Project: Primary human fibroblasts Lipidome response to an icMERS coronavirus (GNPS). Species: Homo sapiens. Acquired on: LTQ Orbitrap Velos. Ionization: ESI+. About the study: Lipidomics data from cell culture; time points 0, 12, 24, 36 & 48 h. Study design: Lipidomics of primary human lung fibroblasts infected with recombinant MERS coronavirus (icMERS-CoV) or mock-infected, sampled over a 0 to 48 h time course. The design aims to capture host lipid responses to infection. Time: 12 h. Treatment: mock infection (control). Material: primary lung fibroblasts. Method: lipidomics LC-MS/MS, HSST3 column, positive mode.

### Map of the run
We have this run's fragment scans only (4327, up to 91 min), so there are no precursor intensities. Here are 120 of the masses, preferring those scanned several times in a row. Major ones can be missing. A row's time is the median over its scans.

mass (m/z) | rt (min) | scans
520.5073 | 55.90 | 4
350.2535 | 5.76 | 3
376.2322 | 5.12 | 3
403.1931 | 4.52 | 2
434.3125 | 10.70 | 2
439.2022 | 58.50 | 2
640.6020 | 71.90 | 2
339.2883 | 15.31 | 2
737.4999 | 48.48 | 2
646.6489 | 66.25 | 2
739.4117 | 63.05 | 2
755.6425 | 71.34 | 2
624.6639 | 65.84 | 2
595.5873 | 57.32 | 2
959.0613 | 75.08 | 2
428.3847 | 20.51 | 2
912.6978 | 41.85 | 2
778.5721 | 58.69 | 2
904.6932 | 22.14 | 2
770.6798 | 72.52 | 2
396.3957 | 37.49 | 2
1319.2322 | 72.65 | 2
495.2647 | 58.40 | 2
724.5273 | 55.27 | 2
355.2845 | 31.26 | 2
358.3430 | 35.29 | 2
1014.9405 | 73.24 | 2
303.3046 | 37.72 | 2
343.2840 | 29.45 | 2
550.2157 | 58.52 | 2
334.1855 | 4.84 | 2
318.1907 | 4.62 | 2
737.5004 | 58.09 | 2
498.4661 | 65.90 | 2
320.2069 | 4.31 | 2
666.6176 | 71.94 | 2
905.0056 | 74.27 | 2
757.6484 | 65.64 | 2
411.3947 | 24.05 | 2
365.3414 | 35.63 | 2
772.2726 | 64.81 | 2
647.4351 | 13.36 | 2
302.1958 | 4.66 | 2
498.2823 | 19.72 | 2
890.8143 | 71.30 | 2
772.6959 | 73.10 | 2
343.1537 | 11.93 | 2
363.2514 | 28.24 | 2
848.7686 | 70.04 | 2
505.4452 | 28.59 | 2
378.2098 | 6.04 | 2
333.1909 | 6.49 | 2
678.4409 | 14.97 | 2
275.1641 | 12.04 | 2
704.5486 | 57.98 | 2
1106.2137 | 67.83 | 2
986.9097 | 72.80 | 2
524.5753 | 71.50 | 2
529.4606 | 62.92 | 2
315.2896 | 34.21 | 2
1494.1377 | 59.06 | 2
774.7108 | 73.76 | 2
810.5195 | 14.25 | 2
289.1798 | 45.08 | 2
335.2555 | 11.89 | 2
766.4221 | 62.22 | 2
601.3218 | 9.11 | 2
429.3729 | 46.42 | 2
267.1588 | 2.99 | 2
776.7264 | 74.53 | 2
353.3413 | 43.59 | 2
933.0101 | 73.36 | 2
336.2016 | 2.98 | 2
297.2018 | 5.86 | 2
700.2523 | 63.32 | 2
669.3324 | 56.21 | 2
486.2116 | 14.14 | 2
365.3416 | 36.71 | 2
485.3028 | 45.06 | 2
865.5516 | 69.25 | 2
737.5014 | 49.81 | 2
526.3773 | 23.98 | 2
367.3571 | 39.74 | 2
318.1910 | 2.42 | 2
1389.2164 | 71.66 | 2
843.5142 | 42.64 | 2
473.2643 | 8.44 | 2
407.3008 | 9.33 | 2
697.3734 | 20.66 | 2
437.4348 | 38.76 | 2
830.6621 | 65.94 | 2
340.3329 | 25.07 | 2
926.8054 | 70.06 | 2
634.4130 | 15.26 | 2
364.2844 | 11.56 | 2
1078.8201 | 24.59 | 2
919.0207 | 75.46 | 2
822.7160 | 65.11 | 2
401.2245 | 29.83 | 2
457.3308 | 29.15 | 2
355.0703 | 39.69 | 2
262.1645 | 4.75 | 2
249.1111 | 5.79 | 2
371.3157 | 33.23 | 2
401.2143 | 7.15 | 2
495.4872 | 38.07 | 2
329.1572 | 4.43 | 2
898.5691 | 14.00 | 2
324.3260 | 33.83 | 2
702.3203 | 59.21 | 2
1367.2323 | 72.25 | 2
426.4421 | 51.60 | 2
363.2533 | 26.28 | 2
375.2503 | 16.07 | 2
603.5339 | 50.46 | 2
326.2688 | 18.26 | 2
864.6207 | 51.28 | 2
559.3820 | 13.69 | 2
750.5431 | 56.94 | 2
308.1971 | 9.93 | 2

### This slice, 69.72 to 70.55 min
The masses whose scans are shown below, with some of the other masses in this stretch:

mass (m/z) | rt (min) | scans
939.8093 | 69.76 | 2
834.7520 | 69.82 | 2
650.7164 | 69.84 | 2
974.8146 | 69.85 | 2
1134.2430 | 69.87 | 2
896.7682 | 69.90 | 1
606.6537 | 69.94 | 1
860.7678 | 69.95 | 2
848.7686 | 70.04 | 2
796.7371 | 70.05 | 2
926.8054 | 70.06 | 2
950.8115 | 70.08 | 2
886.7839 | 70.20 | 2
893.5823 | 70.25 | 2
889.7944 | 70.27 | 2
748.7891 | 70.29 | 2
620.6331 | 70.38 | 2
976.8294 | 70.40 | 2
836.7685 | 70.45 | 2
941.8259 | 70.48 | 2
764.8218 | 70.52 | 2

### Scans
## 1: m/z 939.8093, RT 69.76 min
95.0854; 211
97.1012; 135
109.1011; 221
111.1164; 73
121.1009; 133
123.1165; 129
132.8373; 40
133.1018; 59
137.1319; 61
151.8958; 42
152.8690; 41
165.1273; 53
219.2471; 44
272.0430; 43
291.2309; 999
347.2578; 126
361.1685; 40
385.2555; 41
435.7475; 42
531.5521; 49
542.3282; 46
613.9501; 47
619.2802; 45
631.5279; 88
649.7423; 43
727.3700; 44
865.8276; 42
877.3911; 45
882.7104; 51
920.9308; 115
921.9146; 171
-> Tentative composition C59H107N2O6+. This ion alone may not settle the call. Confidence 0.60.

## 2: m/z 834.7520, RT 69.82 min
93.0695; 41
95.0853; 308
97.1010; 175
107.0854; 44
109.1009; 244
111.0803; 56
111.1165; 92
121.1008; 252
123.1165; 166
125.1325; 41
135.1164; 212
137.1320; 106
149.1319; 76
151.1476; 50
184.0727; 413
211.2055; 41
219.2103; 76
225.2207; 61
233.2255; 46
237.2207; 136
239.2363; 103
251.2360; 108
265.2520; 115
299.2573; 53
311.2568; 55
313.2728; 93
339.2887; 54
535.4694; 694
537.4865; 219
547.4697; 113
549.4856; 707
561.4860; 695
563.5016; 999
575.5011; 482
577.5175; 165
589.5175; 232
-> Assigned ions: 563.5016 C36H67O4+, 561.4860 C36H65O4+, 549.4856 C35H65O4+, 535.4694 C34H63O4+. triacylglycerol; TG 49:2; C52H96O6; [M+NH4]+.

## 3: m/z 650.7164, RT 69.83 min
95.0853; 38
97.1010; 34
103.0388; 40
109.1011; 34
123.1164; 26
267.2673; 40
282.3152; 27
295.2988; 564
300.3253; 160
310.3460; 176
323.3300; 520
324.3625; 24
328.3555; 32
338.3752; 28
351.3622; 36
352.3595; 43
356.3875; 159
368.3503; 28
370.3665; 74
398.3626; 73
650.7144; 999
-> Low-mass fragments fit 109.1011 C8H13+, 103.0388 C4H7O3+, 97.1010 C7H13+, 95.0853 C7H11+. Tentative formulas, best first: C44H92NO+ 0.38. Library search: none.

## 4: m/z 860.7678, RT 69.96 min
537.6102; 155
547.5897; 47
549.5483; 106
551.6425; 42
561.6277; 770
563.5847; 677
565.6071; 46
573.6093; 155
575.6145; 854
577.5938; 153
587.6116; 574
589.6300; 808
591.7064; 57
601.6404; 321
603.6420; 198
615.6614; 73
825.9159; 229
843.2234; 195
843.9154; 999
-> Tentative composition C54H102NO6+.

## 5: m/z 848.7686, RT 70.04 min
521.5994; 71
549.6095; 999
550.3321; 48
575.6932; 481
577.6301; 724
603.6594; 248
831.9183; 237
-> The ion is C53H102NO6+. This scan alone may not settle the call.

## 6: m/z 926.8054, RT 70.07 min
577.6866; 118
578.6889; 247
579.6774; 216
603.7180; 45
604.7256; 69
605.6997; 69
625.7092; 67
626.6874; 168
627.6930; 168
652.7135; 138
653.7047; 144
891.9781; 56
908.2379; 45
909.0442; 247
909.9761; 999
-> Tentative composition C59H106NO6+. The selected precursor is its M+2 isotope peak.

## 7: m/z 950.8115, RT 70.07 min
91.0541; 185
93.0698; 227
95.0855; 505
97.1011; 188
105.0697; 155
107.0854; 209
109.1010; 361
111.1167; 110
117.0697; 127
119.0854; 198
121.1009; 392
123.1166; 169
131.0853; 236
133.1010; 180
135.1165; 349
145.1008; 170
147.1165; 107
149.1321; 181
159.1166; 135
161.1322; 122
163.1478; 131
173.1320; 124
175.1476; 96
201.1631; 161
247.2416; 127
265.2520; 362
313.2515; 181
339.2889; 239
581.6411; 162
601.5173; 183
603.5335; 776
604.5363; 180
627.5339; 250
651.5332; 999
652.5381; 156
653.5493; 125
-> Assigned ions: 651.5332 C43H71O4+, 603.5335 C39H71O4+. Lipid: TG 58:7 (C61H104O6, [M+NH4]+).

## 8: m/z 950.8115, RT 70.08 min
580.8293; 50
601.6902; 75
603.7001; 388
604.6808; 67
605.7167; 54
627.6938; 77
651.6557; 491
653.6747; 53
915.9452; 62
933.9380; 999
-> The ion is C61H108NO6+. This scan alone may not settle the call. Much of the strong signal is not assigned to this ion.

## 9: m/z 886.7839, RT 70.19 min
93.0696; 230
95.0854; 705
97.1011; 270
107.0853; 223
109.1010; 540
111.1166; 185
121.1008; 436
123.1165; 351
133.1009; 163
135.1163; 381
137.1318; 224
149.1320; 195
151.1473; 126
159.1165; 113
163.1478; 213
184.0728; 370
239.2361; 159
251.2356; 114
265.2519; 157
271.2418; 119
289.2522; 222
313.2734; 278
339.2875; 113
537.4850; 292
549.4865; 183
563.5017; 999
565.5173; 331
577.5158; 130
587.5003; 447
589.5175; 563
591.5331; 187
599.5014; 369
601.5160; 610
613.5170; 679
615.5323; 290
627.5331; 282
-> Assigned product ions: 613.5170 C40H69O4+, 563.5017 C36H67O4+, 95.0854 C7H11+. Level 3: TG 53:4 | C56H100O6 | [M+NH4]+. Only the total of carbons and double bonds is known.

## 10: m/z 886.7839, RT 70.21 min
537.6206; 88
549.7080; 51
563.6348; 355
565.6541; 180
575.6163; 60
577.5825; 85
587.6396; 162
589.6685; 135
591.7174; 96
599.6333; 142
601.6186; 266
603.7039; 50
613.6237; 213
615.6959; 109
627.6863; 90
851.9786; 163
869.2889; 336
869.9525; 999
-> Tentative composition C56H104NO6+.

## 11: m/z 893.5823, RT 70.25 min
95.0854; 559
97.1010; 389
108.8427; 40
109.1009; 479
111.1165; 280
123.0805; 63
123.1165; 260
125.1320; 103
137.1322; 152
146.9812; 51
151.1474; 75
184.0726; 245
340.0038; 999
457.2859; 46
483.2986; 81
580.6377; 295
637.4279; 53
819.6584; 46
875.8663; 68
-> Low-mass fragments fit 123.1165 C9H15+, 111.1165 C8H15+, 109.1009 C8H13+, 97.1010 C7H13+, 95.0854 C7H11+. No confident formula. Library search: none.

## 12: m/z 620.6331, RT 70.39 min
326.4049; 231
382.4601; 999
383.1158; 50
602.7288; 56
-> The ion is C41H82NO2+. This scan alone may not settle the call.

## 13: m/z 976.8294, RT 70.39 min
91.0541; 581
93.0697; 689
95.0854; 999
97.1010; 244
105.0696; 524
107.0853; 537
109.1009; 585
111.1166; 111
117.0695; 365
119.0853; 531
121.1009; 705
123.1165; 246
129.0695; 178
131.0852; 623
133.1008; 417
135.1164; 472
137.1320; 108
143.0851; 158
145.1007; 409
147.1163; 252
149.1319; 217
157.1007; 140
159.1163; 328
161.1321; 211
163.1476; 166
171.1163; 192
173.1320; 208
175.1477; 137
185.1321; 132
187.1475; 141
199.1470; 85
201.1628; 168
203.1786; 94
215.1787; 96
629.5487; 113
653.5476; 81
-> Fragments: 131.0852 C10H11+, 121.1009 C9H13+, 109.1009 C8H13+, 95.0854 C7H11+, 93.0697 C7H9+, 91.0541 C7H7+. Tentative composition C63H110NO6+.

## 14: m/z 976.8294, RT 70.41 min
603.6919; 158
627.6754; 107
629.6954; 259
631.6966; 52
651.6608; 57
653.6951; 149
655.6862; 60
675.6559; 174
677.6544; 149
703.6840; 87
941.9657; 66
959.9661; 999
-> Tentative composition C63H110NO6+. Much of the strong signal is not assigned to this ion.

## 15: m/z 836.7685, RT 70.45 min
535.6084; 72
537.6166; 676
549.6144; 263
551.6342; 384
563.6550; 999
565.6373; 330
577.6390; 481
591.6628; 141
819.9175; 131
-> The ion is C52H102NO6+. This scan alone may not settle the call.

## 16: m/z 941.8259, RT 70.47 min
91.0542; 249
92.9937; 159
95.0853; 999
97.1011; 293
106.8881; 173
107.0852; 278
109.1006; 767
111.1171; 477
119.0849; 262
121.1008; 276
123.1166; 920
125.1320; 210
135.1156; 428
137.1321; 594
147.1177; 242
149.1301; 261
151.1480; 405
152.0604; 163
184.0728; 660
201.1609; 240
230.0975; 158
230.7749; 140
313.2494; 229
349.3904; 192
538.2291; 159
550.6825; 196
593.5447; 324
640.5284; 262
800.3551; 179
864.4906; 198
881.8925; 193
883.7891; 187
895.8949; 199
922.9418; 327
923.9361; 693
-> Low-mass fragments fit 137.1321 C10H17+, 123.1166 C9H15+, 111.1171 C8H15+, 109.1006 C8H13+, 95.0853 C7H11+. No confident formula. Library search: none.

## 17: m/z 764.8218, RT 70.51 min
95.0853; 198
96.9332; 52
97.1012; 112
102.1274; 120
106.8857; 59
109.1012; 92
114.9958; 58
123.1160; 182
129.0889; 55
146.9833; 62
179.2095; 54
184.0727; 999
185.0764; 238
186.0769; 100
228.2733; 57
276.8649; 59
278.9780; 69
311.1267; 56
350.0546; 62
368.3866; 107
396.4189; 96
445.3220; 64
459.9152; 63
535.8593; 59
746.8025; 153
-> Low-mass fragments fit 123.1160 C9H15+, 109.1012 C8H13+, 102.1274 C6H16N+, 97.1012 C7H13+, 95.0853 C7H11+. No confident formula. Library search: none.

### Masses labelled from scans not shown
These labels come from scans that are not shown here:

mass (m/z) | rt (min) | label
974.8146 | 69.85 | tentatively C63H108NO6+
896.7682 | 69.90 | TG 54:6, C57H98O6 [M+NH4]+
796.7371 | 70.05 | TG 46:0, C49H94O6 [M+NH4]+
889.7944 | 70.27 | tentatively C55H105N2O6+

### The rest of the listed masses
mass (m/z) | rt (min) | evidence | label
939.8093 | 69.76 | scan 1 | tentatively C59H107N2O6+
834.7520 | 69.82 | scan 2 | TG 49:2, C52H96O6 [M+NH4]+
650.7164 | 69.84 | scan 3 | not assigned
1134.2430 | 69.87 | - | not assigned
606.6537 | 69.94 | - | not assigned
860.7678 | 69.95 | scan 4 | tentatively C54H102NO6+
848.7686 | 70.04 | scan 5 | probably C53H102NO6+
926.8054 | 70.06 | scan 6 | perhaps an isotope peak of C59H106NO6+
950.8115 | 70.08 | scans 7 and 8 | TG 58:7, C61H104O6 [M+NH4]+
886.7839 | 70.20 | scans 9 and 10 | TG 53:4, C56H100O6 [M+NH4]+
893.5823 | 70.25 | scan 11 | not assigned
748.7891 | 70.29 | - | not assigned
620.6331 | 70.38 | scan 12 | probably C41H82NO2+
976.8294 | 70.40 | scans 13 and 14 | tentatively C63H110NO6+
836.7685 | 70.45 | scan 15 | probably C52H102NO6+
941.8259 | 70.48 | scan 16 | not assigned
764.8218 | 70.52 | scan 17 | not assigned